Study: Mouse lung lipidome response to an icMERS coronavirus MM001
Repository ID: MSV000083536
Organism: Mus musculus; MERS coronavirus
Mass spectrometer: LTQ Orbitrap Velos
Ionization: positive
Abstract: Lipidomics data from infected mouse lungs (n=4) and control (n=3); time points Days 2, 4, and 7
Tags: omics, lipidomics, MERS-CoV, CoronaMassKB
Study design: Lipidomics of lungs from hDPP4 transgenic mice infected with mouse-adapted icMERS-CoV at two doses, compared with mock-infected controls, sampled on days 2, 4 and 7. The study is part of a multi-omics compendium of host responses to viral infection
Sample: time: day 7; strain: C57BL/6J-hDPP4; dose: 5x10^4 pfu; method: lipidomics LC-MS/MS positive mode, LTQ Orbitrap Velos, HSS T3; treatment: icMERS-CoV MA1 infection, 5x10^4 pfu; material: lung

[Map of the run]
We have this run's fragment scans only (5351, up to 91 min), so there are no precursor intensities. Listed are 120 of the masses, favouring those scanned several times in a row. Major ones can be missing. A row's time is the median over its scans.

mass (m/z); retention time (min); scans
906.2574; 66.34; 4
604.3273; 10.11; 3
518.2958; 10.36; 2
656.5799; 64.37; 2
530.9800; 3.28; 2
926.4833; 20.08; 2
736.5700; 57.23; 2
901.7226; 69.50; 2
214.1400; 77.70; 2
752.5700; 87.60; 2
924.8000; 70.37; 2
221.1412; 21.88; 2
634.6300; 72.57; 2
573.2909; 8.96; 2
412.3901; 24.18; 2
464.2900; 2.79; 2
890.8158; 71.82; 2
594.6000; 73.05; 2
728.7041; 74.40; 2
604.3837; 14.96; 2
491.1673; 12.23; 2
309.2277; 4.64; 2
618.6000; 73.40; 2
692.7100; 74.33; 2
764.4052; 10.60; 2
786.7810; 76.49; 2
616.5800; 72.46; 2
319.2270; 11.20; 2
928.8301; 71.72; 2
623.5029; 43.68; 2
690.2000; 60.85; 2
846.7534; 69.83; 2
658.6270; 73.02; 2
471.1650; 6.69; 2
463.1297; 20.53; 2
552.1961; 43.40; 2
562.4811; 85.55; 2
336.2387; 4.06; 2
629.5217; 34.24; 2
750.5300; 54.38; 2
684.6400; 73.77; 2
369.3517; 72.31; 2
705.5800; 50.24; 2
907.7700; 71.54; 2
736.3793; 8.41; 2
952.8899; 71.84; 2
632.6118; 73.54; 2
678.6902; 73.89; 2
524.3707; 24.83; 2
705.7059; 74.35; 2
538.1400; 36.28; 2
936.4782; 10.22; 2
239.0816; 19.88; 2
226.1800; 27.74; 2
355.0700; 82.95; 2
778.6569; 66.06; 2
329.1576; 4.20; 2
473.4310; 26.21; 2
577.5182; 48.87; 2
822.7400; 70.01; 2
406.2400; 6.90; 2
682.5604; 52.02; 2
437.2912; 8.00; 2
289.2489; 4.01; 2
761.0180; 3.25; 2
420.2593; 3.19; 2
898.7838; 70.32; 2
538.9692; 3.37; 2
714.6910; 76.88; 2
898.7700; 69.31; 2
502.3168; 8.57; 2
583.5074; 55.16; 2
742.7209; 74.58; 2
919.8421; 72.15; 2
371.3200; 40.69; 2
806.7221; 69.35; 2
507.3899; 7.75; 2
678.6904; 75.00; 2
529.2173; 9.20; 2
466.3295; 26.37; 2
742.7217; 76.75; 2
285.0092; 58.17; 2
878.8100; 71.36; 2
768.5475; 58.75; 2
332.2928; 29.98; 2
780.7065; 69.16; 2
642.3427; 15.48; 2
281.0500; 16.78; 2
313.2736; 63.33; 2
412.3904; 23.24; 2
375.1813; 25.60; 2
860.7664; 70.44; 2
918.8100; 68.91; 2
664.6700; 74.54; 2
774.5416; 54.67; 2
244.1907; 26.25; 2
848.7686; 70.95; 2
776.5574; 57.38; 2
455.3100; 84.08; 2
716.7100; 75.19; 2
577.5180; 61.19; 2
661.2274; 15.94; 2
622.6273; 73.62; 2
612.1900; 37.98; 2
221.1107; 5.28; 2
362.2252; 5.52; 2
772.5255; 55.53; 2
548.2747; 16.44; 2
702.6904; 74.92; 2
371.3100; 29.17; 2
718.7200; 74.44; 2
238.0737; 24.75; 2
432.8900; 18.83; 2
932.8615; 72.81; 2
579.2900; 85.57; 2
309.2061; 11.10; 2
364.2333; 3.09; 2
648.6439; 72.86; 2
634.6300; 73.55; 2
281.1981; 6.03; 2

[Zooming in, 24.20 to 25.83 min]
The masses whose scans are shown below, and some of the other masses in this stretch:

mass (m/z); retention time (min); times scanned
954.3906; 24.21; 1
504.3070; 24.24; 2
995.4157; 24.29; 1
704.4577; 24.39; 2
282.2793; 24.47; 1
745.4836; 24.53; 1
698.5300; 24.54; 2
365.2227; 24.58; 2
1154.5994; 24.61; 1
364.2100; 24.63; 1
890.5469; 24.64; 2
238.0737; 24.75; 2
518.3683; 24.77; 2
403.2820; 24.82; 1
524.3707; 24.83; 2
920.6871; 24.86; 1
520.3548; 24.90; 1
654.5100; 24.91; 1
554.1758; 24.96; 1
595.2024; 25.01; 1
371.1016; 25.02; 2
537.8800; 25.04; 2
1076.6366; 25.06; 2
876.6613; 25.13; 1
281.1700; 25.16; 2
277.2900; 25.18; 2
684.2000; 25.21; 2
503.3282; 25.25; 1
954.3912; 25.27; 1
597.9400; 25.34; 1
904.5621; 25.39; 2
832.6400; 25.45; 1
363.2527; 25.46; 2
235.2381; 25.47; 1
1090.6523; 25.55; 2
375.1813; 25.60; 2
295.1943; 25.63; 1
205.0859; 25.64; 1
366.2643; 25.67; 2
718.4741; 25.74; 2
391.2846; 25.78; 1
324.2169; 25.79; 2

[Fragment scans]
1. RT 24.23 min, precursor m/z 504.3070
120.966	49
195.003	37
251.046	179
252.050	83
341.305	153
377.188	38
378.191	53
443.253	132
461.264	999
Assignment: C23H48NO7P, seen as [M+Na]+: LPE 18:0.
Annotated peaks: 461.264 C21H43NaO7P+ (loss of C2H5N); 443.253 C21H41NaO6P+ (loss of C2H7NO); 341.305 C21H41O3+; 195.003 C3H9NaO6P+

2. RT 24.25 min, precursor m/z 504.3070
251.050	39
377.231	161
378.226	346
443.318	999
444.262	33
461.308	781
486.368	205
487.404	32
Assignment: Composition C23H48NNaO7P+; not identified further. This scan alone may not settle the call.

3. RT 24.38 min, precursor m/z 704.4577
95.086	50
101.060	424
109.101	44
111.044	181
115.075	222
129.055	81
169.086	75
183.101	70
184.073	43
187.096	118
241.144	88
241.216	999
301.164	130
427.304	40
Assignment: C36H66NO12+; most likely C36H62O12 as [M+NH4]+. No structure assigned.
Annotated peaks: 301.164 C15H25O6+; 241.216 C15H29O2+; 241.144 C13H21O4+; 187.096 C9H15O4+; 183.101 C10H15O3+; 169.086 C9H13O3+; 129.055 C6H9O3+; 115.075 C6H11O2+; 111.044 C6H7O2+; 109.101 C8H13+; 101.060 C5H9O2+; 95.086 C7H11+

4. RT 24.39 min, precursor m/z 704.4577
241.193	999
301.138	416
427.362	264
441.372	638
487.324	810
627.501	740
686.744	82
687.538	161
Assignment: Ion formula probably C36H66NO12+. This scan alone may not settle the call.

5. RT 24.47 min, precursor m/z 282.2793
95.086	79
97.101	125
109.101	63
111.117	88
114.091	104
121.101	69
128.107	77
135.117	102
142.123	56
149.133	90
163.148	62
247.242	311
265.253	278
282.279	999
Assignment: FA 18:1 amide, C18H35NO, [M+H]+ (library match). (fatty acid amide).
Annotated peaks: 282.279 precursor; 265.253 C18H33O+ (loss of NH3); 247.242 C18H31+ (loss of H2O + NH3); 149.133 C11H17+; 142.123 C8H16NO+; 135.117 C10H15+; 128.107 C7H14NO+; 121.101 C9H13+; 114.091 C6H12NO+; 111.117 C8H15+; 109.101 C8H13+; 97.101 C7H13+; 95.086 C7H11+

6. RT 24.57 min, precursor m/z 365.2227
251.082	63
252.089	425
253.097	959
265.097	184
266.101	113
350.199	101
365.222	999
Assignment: C23H29N2O2+; most likely C23H28N2O2 as [M+H]+. No structure assigned. Class: Anthracenes.
Possible structures for C23H28N2O2 [M+H]+ (probability): 1-(methylamino)-4-(octylamino)anthracene-9,10-dione, CCCCCCCCNc1ccc(NC)c2c1C(=O)c1ccccc1C2=O: 48%; 1-(2-ethylhexylamino)-4-(methylamino)anthracene-9,10-dione, CCCCC(CC)CNc1ccc(NC)c2c1C(=O)c1ccccc1C2=O: 3%; other: 49%
Annotated peaks: 365.222 precursor; 350.199 C22H26N2O2+•; 265.097 C16H13N2O2+; 253.097 C15H13N2O2+; 252.089 C15H12N2O2+•; 251.082 C15H11N2O2+

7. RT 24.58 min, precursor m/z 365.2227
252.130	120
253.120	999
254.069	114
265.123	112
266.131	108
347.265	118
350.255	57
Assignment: Composition C23H29N2O2+; not identified further. This scan alone may not settle the call.

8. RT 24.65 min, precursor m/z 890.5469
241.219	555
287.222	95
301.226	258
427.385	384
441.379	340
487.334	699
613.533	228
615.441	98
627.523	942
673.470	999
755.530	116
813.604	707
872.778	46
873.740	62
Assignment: Ion formula probably C45H80NO16+.
Annotated peaks: 755.530 C42H75O11+; 673.470 C33H69O13+; 613.533 C44H69O+; 487.334 C37H43+; 287.222 C16H31O4+

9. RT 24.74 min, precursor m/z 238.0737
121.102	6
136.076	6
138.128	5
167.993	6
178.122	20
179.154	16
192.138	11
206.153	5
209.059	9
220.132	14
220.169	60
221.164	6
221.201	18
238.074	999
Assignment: Fragments with one fitting formula: 136.076 C8H10NO+, 121.102 C9H13+. Formula: undetermined. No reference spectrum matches.

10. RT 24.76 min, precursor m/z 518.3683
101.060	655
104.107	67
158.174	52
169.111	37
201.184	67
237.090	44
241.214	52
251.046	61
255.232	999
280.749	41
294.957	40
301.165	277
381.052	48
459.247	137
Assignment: Fragments with one fitting formula: 104.107 C5H14NO+. Candidate ion formulas, none certain: C27H52NO8+ 0.38. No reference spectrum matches.

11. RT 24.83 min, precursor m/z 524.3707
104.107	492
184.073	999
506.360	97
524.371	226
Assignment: Fragments are those of a lysophosphatidylcholine. Mass fits LPC 18:0, C26H54NO7P, as [M+H]+.
Annotated peaks: 524.371 precursor; 506.360 C26H53NO6P+ (loss of H2O); 184.073 C5H15NO4P+; 104.107 C5H14NO+

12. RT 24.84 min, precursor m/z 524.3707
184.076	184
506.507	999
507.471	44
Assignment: Composition C26H55NO7P+; not identified further. Some main peaks are unassigned, so the spectrum may be mixed.

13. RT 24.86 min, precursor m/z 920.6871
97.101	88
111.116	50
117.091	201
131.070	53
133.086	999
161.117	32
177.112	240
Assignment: C46H98NO16+; most likely C46H94O16 as [M+NH4]+. No structure assigned.
Possible structures for C46H94O16 [M+NH4]+ (probability): CCCCCCCCCCCCCCCCOCCOCCOCCOCCOCCOCCOCCOCCOCCOCCOCCOCCOCCOCCOCCO: 45%; other: 55%
Annotated peaks: 177.112 C8H17O4+; 133.086 C6H13O3+; 131.070 C6H11O3+; 117.091 C6H13O2+; 111.116 C8H15+; 97.101 C7H13+

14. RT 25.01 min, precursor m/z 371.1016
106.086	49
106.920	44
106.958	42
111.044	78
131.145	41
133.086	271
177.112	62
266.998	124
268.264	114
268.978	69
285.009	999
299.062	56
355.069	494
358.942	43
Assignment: Reads as siloxane background ion.

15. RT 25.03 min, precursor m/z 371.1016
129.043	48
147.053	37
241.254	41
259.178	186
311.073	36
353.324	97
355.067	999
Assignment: Reads as siloxane background ion. This scan alone may not settle the call.

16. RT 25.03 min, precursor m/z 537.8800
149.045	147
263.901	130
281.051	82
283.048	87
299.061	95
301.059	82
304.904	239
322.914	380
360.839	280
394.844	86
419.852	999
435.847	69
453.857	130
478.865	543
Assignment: Reads as inorganic or metal-containing ion.

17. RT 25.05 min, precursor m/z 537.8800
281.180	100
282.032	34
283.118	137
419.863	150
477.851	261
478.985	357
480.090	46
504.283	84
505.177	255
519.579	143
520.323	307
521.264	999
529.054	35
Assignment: Reads as inorganic or metal-containing ion. This scan alone may not settle the call.

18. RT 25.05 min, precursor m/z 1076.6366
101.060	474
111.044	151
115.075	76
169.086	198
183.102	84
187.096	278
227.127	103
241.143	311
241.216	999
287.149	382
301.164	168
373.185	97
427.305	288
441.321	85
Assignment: Ion formula probably C54H94NO20+.
Annotated peaks: 441.321 C25H45O6+; 427.305 C24H43O6+; 373.185 C18H29O8+; 301.164 C15H25O6+; 287.149 C14H23O6+; 241.216 C15H29O2+; 241.143 C13H21O4+; 227.127 C12H19O4+; 187.096 C9H15O4+; 183.102 C10H15O3+; 169.086 C9H13O3+; 115.075 C6H11O2+; 111.044 C6H7O2+; 101.060 C5H9O2+

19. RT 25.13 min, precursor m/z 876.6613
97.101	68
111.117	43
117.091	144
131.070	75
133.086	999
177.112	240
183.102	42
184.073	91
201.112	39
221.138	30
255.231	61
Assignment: C44H94NO15+; most likely C44H90O15 as [M+NH4]+. No structure assigned. Class: Organooxygen compounds.
Possible structures for C44H90O15 [M+NH4]+ (probability): CCCCCCCCCCCCCCCCOCCOCCOCCOCCOCCOCCOCCOCCOCCOCCOCCOCCOCCOCCO: 48%; other: 52%
Annotated peaks: 255.231 C16H31O2+; 183.102 C10H15O3+; 177.112 C8H17O4+; 133.086 C6H13O3+; 131.070 C6H11O3+; 117.091 C6H13O2+; 111.117 C8H15+; 97.101 C7H13+

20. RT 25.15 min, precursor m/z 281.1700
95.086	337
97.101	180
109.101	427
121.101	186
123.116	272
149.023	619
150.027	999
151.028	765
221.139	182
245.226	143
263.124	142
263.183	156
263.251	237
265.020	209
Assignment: Fragments with one fitting formula: 123.116 C9H15+, 121.101 C9H13+, 109.101 C8H13+, 97.101 C7H13+, 95.086 C7H11+. Formula: undetermined. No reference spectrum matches.

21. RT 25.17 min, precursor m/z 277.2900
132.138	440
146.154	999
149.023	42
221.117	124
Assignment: Formula: undetermined. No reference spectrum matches.

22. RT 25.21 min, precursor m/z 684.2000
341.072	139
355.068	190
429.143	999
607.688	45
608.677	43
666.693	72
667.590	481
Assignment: Reads as siloxane background ion. This scan alone may not settle the call.

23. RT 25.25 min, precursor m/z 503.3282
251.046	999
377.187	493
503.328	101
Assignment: C30H48O4P+; most likely C30H47O4P as [M+H]+. No structure assigned. Class: Organic phosphoric acids and derivatives.
Possible structures for C30H47O4P [M+H]+ (probability): bis(4-nonylphenyl) hydrogen phosphate, CCCCCCCCCc1ccc(OP(=O)(O)Oc2ccc(CCCCCCCCC)cc2)cc1: 48%; bis[4-(6-methyloctan-3-yl)phenyl] hydrogen phosphate, CCC(C)CCC(CC)c1ccc(OP(=O)(O)Oc2ccc(C(CC)CCC(C)CC)cc2)cc1: 4%; dinonyl (2-phenylphenyl) phosphate, CCCCCCCCCOP(=O)(OCCCCCCCCC)Oc1ccccc1-c1ccccc1: 4%; other: 44%
Annotated peaks: 503.328 precursor; 377.187 C21H30O4P+; 251.046 C12H12O4P+

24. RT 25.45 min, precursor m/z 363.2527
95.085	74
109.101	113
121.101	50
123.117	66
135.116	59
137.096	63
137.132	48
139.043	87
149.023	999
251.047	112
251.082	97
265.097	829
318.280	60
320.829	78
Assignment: Fragments with one fitting formula: 123.117 C9H15+, 109.101 C8H13+, 95.085 C7H11+. Formula: undetermined. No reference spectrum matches.

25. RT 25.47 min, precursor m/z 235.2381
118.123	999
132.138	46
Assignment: Composition C12H31N2O2+; not identified further.
Annotated peaks: 132.138 C7H18NO+; 118.123 C6H16NO+

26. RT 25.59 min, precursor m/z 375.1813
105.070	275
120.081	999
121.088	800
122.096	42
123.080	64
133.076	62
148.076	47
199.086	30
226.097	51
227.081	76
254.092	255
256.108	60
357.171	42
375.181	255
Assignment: C22H23N4O2+; most likely C22H22N4O2 as [M+H]+. No structure assigned.
Possible structures for C22H22N4O2 [M+H]+ (probability): 4,6-bis[(2,4-dimethylphenyl)diazenyl]benzene-1,3-diol, Cc1ccc(N=Nc2cc(N=Nc3ccc(C)cc3C)c(O)cc2O)c(C)c1: 10%; Cc1ccc(NN=c2ccc(=O)c(=NNc3ccc(C)cc3C)c2=O)c(C)c1: 10%; other: 80%
Annotated peaks: 375.181 precursor; 357.171 C22H21N4O+ (loss of H2O); 256.108 C14H14N3O2+; 254.092 C14H12N3O2+; 227.081 C13H11N2O2+; 226.097 C13H12N3O+; 148.076 C9H10NO+; 133.076 C8H9N2+; 123.080 C8H11O+; 122.096 C8H12N+; 121.088 C8H11N+•; 120.081 C8H10N+; 105.070 C8H9+

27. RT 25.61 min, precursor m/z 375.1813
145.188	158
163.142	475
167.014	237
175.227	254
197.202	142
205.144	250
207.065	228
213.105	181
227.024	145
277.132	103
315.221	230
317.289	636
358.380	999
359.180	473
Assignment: Composition C22H23N4O2+; not identified further. This scan alone may not settle the call. Some main peaks are unassigned, so the spectrum may be mixed.

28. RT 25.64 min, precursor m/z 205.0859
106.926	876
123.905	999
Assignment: Ion formula probably C12H13O3+. This scan alone may not settle the call.

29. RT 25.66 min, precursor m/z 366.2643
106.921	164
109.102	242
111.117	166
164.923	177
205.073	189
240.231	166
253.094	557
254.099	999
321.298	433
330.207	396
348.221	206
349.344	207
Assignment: Fragments with one fitting formula: 111.117 C8H15+, 109.102 C8H13+. Formula: undetermined. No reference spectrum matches.

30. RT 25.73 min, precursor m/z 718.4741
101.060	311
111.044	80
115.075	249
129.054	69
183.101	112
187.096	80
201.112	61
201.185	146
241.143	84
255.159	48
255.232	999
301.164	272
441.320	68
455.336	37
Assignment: C37H68NO12+; most likely C37H64O12 as [M+NH4]+. No structure assigned.
Annotated peaks: 441.320 C25H45O6+; 301.164 C15H25O6+; 255.232 C16H31O2+; 255.159 C14H23O4+; 241.143 C13H21O4+; 201.185 C12H25O2+; 201.112 C10H17O4+; 187.096 C9H15O4+; 183.101 C10H15O3+; 129.054 C6H9O3+; 115.075 C6H11O2+; 111.044 C6H7O2+; 101.060 C5H9O2+

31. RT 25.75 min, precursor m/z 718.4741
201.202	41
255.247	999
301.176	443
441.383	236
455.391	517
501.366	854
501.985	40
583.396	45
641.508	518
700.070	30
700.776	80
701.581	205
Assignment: Ion formula probably C37H68NO12+. This scan alone may not settle the call. Some main peaks are unassigned, so the spectrum may be mixed.

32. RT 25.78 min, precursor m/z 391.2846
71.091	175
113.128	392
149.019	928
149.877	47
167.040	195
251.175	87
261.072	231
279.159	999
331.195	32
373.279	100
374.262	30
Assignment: C24H39O4+; most likely C24H38O4 as [M+H]+. No structure assigned. Some main peaks are unassigned, so the spectrum may be mixed.

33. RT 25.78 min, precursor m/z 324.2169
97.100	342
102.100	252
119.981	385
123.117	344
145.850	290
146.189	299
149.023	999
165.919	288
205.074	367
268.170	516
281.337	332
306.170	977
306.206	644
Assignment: Ion formula probably C18H30NO4+.

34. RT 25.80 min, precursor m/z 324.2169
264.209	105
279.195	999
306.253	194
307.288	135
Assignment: Ion formula probably C18H30NO4+.
Annotated peaks: 279.195 C17H27O3+ (loss of CH3NO); 264.209 C17H28O2+•

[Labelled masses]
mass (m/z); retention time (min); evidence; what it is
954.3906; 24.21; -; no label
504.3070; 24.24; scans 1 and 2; putatively LPE 18:0, C23H48NO7P [M+Na]+
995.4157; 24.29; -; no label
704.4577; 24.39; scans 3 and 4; probably C36H62O12 [M+NH4]+
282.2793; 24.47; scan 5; putatively FA 18:1 amide, C18H35NO [M+H]+, usually a lab contaminant
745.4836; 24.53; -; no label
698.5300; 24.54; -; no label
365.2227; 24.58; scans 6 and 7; probably C23H28N2O2 [M+H]+
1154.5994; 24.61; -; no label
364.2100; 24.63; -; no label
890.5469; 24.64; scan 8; tentatively C45H80NO16+
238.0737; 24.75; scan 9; no label
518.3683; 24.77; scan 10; no label
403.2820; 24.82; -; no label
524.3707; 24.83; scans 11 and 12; LPC 18:0, C26H54NO7P [M+H]+
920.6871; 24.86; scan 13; probably C46H94O16 [M+NH4]+
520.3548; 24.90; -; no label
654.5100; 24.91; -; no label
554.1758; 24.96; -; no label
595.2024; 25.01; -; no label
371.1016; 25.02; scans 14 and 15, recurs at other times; probably a siloxane background ion (perhaps background, or a peak's tail)
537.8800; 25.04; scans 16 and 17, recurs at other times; probably an inorganic or metal-containing ion (perhaps background, or a peak's tail)
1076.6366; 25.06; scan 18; tentatively C54H94NO20+
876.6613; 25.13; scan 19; probably C44H90O15 [M+NH4]+
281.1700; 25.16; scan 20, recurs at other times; no label (perhaps background, or a peak's tail)
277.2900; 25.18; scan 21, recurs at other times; no label (perhaps background, or a peak's tail)
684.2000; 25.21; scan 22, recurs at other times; probably a siloxane background ion (perhaps background, or a peak's tail)
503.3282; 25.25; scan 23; probably C30H47O4P [M+H]+
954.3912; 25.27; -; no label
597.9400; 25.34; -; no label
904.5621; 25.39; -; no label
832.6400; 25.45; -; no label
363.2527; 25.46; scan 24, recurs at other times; no label (perhaps background, or a peak's tail)
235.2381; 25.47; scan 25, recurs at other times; C12H31N2O2+ (perhaps background, or a peak's tail)
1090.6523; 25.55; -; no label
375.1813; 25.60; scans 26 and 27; probably C22H22N4O2 [M+H]+
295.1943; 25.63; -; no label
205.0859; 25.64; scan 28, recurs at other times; tentatively C12H13O3+ (perhaps background, or a peak's tail)
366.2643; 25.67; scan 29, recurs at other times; no label (perhaps background, or a peak's tail)
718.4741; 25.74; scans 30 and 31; probably C37H64O12 [M+NH4]+
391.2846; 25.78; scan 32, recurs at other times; probably C24H38O4 [M+H]+ (the spectrum may be mixed) (perhaps background, or a peak's tail)
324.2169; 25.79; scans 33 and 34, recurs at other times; tentatively C18H30NO4+ (perhaps background, or a peak's tail)